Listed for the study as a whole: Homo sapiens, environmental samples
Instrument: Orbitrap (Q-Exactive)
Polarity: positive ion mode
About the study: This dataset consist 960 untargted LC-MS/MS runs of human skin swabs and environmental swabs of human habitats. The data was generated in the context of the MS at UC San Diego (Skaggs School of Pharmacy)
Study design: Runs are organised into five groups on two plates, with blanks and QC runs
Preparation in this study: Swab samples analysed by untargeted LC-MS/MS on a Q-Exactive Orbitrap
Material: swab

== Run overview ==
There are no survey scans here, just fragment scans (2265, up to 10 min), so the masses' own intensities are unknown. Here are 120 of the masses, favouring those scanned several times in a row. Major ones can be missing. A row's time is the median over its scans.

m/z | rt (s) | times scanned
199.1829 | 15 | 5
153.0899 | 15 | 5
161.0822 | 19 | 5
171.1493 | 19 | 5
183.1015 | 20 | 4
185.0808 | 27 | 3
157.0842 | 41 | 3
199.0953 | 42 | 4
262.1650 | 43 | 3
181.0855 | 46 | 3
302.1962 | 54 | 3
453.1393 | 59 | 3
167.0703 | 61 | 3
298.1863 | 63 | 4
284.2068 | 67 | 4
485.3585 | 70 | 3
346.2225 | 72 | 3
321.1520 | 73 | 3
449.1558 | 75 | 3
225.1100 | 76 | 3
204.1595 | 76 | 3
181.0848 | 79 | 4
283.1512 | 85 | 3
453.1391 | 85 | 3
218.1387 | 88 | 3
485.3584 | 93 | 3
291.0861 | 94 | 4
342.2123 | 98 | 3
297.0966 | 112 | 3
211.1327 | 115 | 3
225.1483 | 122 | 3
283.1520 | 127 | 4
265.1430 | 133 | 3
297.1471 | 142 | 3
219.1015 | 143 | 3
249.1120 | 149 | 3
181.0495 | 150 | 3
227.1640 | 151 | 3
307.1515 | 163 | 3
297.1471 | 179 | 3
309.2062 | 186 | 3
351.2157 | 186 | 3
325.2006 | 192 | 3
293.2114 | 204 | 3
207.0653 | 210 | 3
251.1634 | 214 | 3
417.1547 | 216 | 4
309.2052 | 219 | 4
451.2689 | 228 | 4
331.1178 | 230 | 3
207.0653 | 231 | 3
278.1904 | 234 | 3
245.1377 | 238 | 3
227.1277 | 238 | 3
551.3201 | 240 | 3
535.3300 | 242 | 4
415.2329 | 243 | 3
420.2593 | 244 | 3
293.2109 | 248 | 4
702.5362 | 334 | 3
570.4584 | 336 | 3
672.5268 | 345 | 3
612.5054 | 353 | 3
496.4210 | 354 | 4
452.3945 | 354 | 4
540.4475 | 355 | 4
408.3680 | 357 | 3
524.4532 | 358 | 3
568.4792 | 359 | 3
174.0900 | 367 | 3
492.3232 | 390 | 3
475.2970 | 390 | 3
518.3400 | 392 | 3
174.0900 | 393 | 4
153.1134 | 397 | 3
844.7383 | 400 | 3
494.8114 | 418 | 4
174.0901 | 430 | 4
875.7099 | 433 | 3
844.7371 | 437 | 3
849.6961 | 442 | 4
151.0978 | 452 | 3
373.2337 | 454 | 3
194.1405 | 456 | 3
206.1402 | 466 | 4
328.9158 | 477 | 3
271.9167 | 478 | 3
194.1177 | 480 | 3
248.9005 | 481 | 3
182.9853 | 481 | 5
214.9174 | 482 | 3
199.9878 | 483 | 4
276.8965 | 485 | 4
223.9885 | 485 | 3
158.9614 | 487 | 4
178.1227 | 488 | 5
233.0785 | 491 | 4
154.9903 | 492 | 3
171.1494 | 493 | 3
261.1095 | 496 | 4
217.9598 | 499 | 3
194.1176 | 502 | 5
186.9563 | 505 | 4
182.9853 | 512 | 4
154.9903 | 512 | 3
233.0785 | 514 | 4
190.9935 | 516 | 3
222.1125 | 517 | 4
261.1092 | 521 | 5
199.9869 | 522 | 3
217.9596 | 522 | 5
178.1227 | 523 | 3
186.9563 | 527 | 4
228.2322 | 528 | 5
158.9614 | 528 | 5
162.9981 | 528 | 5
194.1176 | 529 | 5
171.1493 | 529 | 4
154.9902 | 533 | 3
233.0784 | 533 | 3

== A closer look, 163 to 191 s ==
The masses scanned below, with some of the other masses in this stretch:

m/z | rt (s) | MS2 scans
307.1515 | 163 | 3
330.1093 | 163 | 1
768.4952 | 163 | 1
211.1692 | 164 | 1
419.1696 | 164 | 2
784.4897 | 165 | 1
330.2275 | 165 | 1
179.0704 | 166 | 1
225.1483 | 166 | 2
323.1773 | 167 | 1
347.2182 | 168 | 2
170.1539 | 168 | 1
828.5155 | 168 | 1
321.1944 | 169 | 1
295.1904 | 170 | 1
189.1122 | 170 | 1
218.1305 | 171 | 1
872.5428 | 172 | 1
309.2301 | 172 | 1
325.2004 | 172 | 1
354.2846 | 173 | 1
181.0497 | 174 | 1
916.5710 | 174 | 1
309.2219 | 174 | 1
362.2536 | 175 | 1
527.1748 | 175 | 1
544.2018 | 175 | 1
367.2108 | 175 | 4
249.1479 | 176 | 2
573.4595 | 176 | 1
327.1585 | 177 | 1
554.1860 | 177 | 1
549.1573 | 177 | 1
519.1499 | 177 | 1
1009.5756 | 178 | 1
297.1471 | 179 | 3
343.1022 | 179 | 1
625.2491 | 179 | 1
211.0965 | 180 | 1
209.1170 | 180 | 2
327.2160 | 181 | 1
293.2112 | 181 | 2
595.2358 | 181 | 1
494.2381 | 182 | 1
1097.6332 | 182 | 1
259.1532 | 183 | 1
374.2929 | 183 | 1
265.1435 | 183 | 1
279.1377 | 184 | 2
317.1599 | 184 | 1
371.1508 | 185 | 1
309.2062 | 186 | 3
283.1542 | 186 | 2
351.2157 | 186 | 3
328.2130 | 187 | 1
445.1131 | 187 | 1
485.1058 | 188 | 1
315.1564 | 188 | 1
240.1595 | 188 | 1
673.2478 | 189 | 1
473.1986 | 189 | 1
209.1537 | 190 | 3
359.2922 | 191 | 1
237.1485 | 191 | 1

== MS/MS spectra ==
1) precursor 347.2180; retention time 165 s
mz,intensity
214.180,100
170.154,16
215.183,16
Ion C16H31N2O6+, likely [M+H]+ of C16H30N2O6; structure open. Class: Carboxylic acids and derivatives.
Peak assignments:
m/z 214.180 C12H24NO2+
m/z 170.154 C10H20NO+
Possible structures for C16H30N2O6 [M+H]+ (probability):
CCCCCCCC(=O)N(CCO)CCN(CC(=O)O)CC(=O)O (in silico) 0.17
something else 0.83

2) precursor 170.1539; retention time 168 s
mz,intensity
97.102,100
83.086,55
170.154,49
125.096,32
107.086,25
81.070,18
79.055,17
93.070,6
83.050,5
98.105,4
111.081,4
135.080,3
The ion is C10H20NO+.
Peak assignments:
m/z 170.154 precursor
m/z 125.096 C8H13O+ loss of C2H7N
m/z 107.086 C8H11+
m/z 97.102 C7H13+ loss of C3H7NO
m/z 93.070 C7H9+
m/z 83.086 C6H11+ loss of C4H9NO
m/z 83.050 C5H7O+ loss of C5H13N
m/z 81.070 C6H9+ loss of C4H11NO
m/z 79.055 C6H7+

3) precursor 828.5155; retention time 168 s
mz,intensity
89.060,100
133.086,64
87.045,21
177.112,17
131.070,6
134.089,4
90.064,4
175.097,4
[M+NH4]+ of C36H74O19, probably OCCOCCOCCOCCOCCOCCOCCOCCOCCOCCOCCOCCOCCOCCOCCOCCOCCOCCO. Class: Organooxygen compounds.
Peak assignments:
m/z 177.112 C8H17O4+ (*CCOCCOCCOCCO)
m/z 175.097 C8H15O4+
m/z 133.086 C6H13O3+ (*CCOCCOCCO)
m/z 131.070 C6H11O3+
m/z 89.060 C4H9O2+ (*CCOCCO)
m/z 87.045 C4H7O2+
Possible structures for C36H74O19 [M+NH4]+ (probability):
OCCOCCOCCOCCOCCOCCOCCOCCOCCOCCOCCOCCOCCOCCOCCOCCOCCOCCO 0.70
something else 0.30

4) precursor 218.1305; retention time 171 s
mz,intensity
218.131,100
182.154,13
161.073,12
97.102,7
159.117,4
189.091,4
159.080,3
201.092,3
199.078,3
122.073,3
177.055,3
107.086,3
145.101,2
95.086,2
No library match. No confident formula. Losses from the precursor: HCl to 182.154. Fragments with one fitting formula: 159.117 C12H15+, 145.101 C11H13+, 107.086 C8H11+, 97.102 C7H13+, 95.086 C7H11+.

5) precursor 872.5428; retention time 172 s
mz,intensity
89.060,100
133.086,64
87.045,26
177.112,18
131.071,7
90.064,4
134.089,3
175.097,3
[M+NH4]+ of C38H78O20, probably OCCOCCOCCOCCOCCOCCOCCOCCOCCOCCOCCOCCOCCOCCOCCOCCOCCOCCOCCO. Class: Organooxygen compounds.
Peak assignments:
m/z 177.112 C8H17O4+ (*CCOCCOCCOCCO)
m/z 133.086 C6H13O3+ (*CCOCCOCCO)
m/z 131.071 C6H11O3+
m/z 89.060 C4H9O2+ (*CCOCCO)
m/z 87.045 C4H7O2+
Possible structures for C38H78O20 [M+NH4]+ (probability):
OCCOCCOCCOCCOCCOCCOCCOCCOCCOCCOCCOCCOCCOCCOCCOCCOCCOCCOCCO 0.73
something else 0.27

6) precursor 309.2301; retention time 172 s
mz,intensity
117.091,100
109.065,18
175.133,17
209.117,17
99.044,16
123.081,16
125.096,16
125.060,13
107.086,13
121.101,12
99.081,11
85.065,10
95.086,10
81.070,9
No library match. No confident formula. Fragments with one fitting formula: 121.101 C9H13+, 117.091 C6H13O2+, 109.065 C7H9O+, 107.086 C8H11+, 99.081 C6H11O+, 99.044 C5H7O2+, 95.086 C7H11+, 85.065 C5H9O+, 81.070 C6H9+.

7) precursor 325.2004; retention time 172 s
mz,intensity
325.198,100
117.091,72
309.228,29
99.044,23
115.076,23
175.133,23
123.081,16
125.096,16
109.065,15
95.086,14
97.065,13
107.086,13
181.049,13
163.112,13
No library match. No confident formula. Fragments with one fitting formula: 163.112 C11H15O+, 125.096 C8H13O+, 123.081 C8H11O+, 117.091 C6H13O2+, 115.076 C6H11O2+, 109.065 C7H9O+, 107.086 C8H11+, 99.044 C5H7O2+, 97.065 C6H9O+, 95.086 C7H11+.

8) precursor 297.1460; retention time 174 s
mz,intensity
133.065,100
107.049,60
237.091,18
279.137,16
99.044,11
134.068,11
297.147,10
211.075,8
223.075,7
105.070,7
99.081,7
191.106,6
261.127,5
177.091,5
Best ion formula, uncertain: C17H22NaO3+. This ion alone may not settle the call.
Peak assignments:
m/z 297.147 precursor
m/z 191.106 C12H15O2+
m/z 177.091 C11H13O2+
m/z 133.065 C9H9O+
m/z 107.049 C7H7O+
m/z 105.070 C8H9+
m/z 99.081 C6H11O+
m/z 99.044 C5H7O2+

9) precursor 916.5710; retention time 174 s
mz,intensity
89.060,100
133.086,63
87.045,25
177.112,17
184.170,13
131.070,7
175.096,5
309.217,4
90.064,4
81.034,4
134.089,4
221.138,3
[M+NH4]+ of C40H82O21, probably OCCOCCOCCOCCOCCOCCOCCOCCOCCOCCOCCOCCOCCOCCOCCOCCOCCOCCOCCOCCO. Class: Organooxygen compounds.
Peak assignments:
m/z 184.170 C11H22NO+
m/z 177.112 C8H17O4+ (*CCOCCOCCOCCO)
m/z 175.096 C8H15O4+
m/z 133.086 C6H13O3+ (*CCOCCOCCO)
m/z 131.070 C6H11O3+
m/z 89.060 C4H9O2+ (*CCOCCO)
m/z 87.045 C4H7O2+
Possible structures for C40H82O21 [M+NH4]+ (probability):
OCCOCCOCCOCCOCCOCCOCCOCCOCCOCCOCCOCCOCCOCCOCCOCCOCCOCCOCCOCCO 0.76
something else 0.24

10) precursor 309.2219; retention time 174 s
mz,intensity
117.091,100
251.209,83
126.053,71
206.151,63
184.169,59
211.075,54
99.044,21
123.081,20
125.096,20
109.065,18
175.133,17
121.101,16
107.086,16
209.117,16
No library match. No confident formula. Fragments with one fitting formula: 125.096 C8H13O+, 123.081 C8H11O+, 121.101 C9H13+, 117.091 C6H13O2+, 109.065 C7H9O+, 107.086 C8H11+, 99.044 C5H7O2+.

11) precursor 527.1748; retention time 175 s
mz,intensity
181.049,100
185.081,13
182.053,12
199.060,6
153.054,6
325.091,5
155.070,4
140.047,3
[M+H]+ of C24H30O13; a weak lead is COc1cc(C(=O)OCC2OC(Oc3cc(OC)c(OC)c(OC)c3)C(O)C(O)C2O)cc(OC)c1O or something close to it. Class: Tannins.
Peak assignments:
m/z 325.091 C15H17O8+
m/z 199.060 C9H11O5+
m/z 185.081 C9H13O4+
m/z 181.049 C9H9O4+
m/z 155.070 C8H11O3+
m/z 153.054 C8H9O3+
Possible structures for C24H30O13 [M+H]+ (probability):
COc1cc(C(=O)OCC2OC(Oc3cc(OC)c(OC)c(OC)c3)C(O)C(O)C2O)cc(OC)c1O 0.12
COc1cc(OC)c(OC2OC(COC(=O)c3cc(OC)c(O)c(OC)c3)C(O)C(O)C2O)c(OC)c1 (in silico) 0.04
something else 0.84

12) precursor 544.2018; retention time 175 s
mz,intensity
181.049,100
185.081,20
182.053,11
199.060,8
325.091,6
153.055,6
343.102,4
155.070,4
Elutes with scan 11, and the two masses fit one molecule, C24H30O13, as [M+H]+ there and [M+NH4]+ here. [M+NH4]+ of C24H30O13; a weak lead is COc1cc(C(=O)OCC2OC(Oc3cc(OC)c(OC)c(OC)c3)C(O)C(O)C2O)cc(OC)c1O or something close to it. Class: Tannins.
Peak assignments:
m/z 343.102 C15H19O9+
m/z 325.091 C15H17O8+
m/z 199.060 C9H11O5+
m/z 185.081 C9H13O4+
m/z 181.049 C9H9O4+
m/z 155.070 C8H11O3+
m/z 153.055 C8H9O3+
Possible structures for C24H30O13 [M+NH4]+ (probability):
COc1cc(C(=O)OCC2OC(Oc3cc(OC)c(OC)c(OC)c3)C(O)C(O)C2O)cc(OC)c1O 0.38
something else 0.62

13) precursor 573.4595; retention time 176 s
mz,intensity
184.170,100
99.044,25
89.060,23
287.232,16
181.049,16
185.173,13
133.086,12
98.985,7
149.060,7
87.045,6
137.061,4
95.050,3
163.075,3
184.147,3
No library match. No confident formula. Fragments with one fitting formula: 133.086 C6H13O3+, 99.044 C5H7O2+, 89.060 C4H9O2+, 87.045 C4H7O2+.

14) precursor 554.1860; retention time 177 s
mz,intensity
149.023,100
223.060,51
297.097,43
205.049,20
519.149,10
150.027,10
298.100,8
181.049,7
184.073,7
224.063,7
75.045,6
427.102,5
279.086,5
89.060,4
Ion C25H32NO13+, likely [M+NH4]+ of C25H28O13; structure open. Class: Carboxylic acids and derivatives.
Peak assignments:
m/z 519.149 C25H27O12+ loss of H2O + NH3
m/z 427.102 C22H19O9+
m/z 297.097 C14H17O7+
m/z 279.086 C14H15O6+
m/z 223.060 C11H11O5+
m/z 205.049 C11H9O4+
m/z 181.049 C9H9O4+
m/z 149.023 C8H5O3+
m/z 89.060 C4H9O2+
m/z 75.045 C3H7O2+

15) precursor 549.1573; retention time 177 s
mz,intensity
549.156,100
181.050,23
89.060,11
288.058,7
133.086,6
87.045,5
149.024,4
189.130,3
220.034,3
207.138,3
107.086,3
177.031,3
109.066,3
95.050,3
Appears at about the same time as scan 11, and together they fit one molecule, C24H30O13, as [M+H]+ there and [M+Na]+ here. From this scan alone: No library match. No confident formula. Fragments with one fitting formula: 133.086 C6H13O3+, 107.086 C8H11+, 89.060 C4H9O2+, 87.045 C4H7O2+.

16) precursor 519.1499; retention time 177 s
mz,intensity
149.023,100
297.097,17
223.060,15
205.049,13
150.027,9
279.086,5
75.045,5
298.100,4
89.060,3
Comes out with scan 14, and together they fit one molecule, C25H28O13, as [M+NH4]+ there and [M+H-H2O]+ here. That would make the ion C25H27O12+.
Peak assignments:
m/z 297.097 C14H17O7+
m/z 279.086 C14H15O6+
m/z 223.060 C11H11O5+
m/z 205.049 C11H9O4+
m/z 149.023 C8H5O3+
m/z 75.045 C3H7O2+

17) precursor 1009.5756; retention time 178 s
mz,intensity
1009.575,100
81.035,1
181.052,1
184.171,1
Best ion formula, uncertain: C44H90NaO23+. This ion alone may not settle the call.

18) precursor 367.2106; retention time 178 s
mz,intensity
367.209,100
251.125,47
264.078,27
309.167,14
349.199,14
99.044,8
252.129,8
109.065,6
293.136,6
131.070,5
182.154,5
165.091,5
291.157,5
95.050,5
Likely magnesium adduct ion: MgC16H36O5Cl+.

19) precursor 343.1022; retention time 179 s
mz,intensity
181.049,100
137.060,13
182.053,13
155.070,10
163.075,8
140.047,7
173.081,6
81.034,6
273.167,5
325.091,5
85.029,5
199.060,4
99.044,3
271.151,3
[M+H-H2O]+ of C15H20O10; a weak lead is COc1cc(C(=O)OCC2OC(O)C(O)C(O)C2O)cc(OC)c1O or something close to it.
Peak assignments:
m/z 325.091 C15H17O8+ loss of H2O
m/z 181.049 C9H9O4+
m/z 173.081 C8H13O4+
m/z 163.075 C10H11O2+
m/z 155.070 C8H11O3+
m/z 137.060 C8H9O2+
m/z 85.029 C4H5O2+
m/z 81.034 C5H5O+

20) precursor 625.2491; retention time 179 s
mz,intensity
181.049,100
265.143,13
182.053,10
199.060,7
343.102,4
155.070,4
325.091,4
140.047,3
[M+H]+ of C30H40O14; a weak lead is COc1cc(C(=O)OCC2OC(OC3CC4(C)COC(C)(C3)C4(O)C=CC(C)=CC(=O)O)C(O)C(O)C2O)cc(OC)c1O or something close to it. Class: Tannins.
Peak assignments:
m/z 343.102 C15H19O9+
m/z 265.143 C15H21O4+
m/z 199.060 C9H11O5+
m/z 181.049 C9H9O4+
m/z 155.070 C8H11O3+

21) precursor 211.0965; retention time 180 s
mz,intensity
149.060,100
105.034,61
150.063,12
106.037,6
[M+H]+ of C11H14O4, probably 2-(2-Hydroxyethoxy)ethyl benzoate, O=C(OCCOCCO)c1ccccc1. Class: Benzene and substituted derivatives.
Peak assignments:
m/z 149.060 C9H9O2+ (*CCOC(=O)c1ccccc1)
m/z 105.034 C7H5O+ benzoyl
Possible structures for C11H14O4 [M+H]+ (probability):
2-(2-Hydroxyethoxy)ethyl benzoate, O=C(OCCOCCO)c1ccccc1 0.76
something else 0.24

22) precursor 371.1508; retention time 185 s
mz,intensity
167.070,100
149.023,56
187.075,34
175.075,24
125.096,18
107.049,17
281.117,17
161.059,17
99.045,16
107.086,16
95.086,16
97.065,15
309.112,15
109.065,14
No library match. No confident formula. Fragments with one fitting formula: 125.096 C8H13O+, 109.065 C7H9O+, 107.086 C8H11+, 107.049 C7H7O+, 99.045 C5H7O2+, 97.065 C6H9O+, 95.086 C7H11+.

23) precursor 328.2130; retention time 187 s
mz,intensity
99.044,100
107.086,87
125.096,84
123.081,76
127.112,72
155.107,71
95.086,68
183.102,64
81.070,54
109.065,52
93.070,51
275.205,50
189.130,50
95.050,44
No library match. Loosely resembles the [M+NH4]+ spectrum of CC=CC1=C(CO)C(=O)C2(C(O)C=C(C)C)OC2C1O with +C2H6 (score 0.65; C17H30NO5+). Tentative formulas, best first: C17H30NO5+ 0.28. Fragments with one fitting formula: 155.107 C9H15O2+, 127.112 C8H15O+, 125.096 C8H13O+, 123.081 C8H11O+, 109.065 C7H9O+, 107.086 C8H11+, 99.044 C5H7O2+, 95.086 C7H11+, 95.050 C6H7O+, 93.070 C7H9+, 81.070 C6H9+.

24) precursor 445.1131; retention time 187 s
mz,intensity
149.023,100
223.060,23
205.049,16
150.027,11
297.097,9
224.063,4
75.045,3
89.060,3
Best ion formula, uncertain: C22H21O10+.
Peak assignments:
m/z 297.097 C14H17O7+
m/z 223.060 C11H11O5+
m/z 205.049 C11H9O4+
m/z 149.023 C8H5O3+

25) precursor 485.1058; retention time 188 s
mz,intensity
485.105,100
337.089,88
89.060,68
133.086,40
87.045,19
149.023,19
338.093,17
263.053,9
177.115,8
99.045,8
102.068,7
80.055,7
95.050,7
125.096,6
Best ion formula, uncertain: C22H22NaO11+.
Peak assignments:
m/z 485.105 precursor
m/z 337.089 C14H18NaO8+
m/z 263.053 C11H12NaO6+
m/z 149.023 C8H5O3+
m/z 133.086 C6H13O3+
m/z 125.096 C8H13O+
m/z 99.045 C5H7O2+
m/z 95.050 C6H7O+
m/z 89.060 C4H9O2+
m/z 87.045 C4H7O2+

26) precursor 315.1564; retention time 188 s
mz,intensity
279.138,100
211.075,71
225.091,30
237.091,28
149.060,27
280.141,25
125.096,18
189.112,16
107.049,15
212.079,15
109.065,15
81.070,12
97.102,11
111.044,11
The ion is C17H24NaO4+. This ion alone may not settle the call.

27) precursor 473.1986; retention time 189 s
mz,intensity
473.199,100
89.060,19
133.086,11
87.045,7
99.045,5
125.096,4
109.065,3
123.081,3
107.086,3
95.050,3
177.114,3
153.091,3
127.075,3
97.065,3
Ion C20H34NaO11+, likely [M+Na]+ of C20H34O11; structure open. This ion alone may not settle the call.
Peak assignments:
m/z 473.199 precursor
m/z 153.091 C9H13O2+
m/z 133.086 C6H13O3+
m/z 127.075 C7H11O2+
m/z 125.096 C8H13O+
m/z 123.081 C8H11O+
m/z 109.065 C7H9O+
m/z 107.086 C8H11+
m/z 99.045 C5H7O2+
m/z 97.065 C6H9O+
m/z 95.050 C6H7O+
m/z 89.060 C4H9O2+
m/z 87.045 C4H7O2+

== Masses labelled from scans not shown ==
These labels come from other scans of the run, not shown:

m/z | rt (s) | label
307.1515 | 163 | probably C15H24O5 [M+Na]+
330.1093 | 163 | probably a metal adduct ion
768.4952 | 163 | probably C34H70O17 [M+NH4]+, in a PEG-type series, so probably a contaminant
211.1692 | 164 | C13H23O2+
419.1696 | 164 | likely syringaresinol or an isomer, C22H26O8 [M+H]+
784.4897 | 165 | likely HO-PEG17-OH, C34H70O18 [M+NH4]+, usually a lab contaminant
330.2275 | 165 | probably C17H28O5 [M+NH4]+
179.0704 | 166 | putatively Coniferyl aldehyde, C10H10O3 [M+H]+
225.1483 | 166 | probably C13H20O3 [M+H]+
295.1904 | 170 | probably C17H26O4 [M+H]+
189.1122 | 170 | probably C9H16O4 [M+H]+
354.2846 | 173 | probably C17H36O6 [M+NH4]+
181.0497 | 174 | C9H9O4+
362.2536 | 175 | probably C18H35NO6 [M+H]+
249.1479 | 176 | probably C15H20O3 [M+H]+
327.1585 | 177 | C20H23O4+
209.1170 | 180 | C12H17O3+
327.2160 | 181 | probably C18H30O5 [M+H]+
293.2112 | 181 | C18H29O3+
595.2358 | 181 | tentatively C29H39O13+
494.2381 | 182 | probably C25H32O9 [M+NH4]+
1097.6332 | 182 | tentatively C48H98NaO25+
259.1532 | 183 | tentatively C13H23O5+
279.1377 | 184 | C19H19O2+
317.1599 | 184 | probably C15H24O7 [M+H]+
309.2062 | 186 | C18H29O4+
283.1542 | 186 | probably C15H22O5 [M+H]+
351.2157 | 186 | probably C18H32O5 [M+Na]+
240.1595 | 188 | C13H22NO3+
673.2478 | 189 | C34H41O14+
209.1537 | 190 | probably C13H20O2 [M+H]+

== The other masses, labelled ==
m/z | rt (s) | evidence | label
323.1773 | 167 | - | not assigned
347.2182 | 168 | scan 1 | probably C16H30N2O6 [M+H]+
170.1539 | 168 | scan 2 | C10H20NO+
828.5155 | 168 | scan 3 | likely OCCOCCOCCOCCOCCOCCOCCOCCOCCOCCOCCOCCOCCOCCOCCOCCOCCOCCO, C36H74O19 [M+NH4]+, usually a lab contaminant
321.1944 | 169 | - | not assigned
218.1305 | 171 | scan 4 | not assigned
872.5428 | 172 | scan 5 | likely OCCOCCOCCOCCOCCOCCOCCOCCOCCOCCOCCOCCOCCOCCOCCOCCOCCOCCOCCO, C38H78O20 [M+NH4]+, usually a lab contaminant
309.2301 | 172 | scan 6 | not assigned
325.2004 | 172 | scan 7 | not assigned
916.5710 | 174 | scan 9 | likely OCCOCCOCCOCCOCCOCCOCCOCCOCCOCCOCCOCCOCCOCCOCCOCCOCCOCCOCCOCCO, C40H82O21 [M+NH4]+, usually a lab contaminant
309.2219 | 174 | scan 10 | not assigned
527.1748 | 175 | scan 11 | tentatively COc1cc(C(=O)OCC2OC(Oc3cc(OC)c(OC)c(OC)c3)C(O)C(O)C2O)cc(OC)c1O or an isomer, C24H30O13 [M+H]+
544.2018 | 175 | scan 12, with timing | probably [M+NH4]+ of the molecule that gives 527.1748 (C24H30O13)
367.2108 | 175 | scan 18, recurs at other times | probably a magnesium adduct ion (perhaps background, or a peak's tail)
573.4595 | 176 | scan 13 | not assigned
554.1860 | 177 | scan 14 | probably C25H28O13 [M+NH4]+
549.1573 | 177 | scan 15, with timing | probably [M+Na]+ of the molecule that gives 527.1748 (C24H30O13)
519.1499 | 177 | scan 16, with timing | probably [M+H-H2O]+ of the molecule that gives 554.1860 (C25H28O13)
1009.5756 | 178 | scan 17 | tentatively C44H90NaO23+
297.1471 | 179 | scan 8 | tentatively C17H22NaO3+
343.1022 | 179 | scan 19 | tentatively COc1cc(C(=O)OCC2OC(O)C(O)C(O)C2O)cc(OC)c1O or an isomer, C15H20O10 [M+H-H2O]+
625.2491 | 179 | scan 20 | tentatively COc1cc(C(=O)OCC2OC(OC3CC4(C)COC(C)(C3)C4(O)C=CC(C)=CC(=O)O)C(O)C(O)C2O)cc(OC)c1O or an isomer, C30H40O14 [M+H]+
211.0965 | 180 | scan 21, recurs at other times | likely 2-(2-Hydroxyethoxy)ethyl benzoate, C11H14O4 [M+H]+, usually a lab contaminant (perhaps background, or a peak's tail)
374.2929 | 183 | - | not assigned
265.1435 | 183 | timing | probably [M+H-H2O]+ of the molecule that gives 283.1542 (C15H22O5)
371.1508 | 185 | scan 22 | not assigned
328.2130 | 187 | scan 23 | not assigned
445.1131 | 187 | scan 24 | tentatively C22H21O10+
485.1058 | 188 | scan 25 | tentatively C22H22NaO11+
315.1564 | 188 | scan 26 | probably C17H24NaO4+
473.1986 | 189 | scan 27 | probably C20H34O11 [M+Na]+
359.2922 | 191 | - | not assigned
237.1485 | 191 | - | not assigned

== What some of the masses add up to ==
- At 175 s, 3 masses probably come from one molecule, tentatively COc1cc(C(=O)OCC2OC(Oc3cc(OC)c(OC)c(OC)c3)C(O)C(O)C2O)cc(OC)c1O or an isomer (C24H30O13): 527.1748 [M+H]+, 549.1573 [M+Na]+ and 544.2018 [M+NH4]+.
- At 177 s, 2 masses probably come from one molecule, C25H28O13: 554.1860 [M+NH4]+ and 519.1499 [M+H-H2O]+.
- At 186 s, 2 masses probably come from one molecule, C15H22O5: 283.1542 [M+H]+ and 265.1435 [M+H-H2O]+.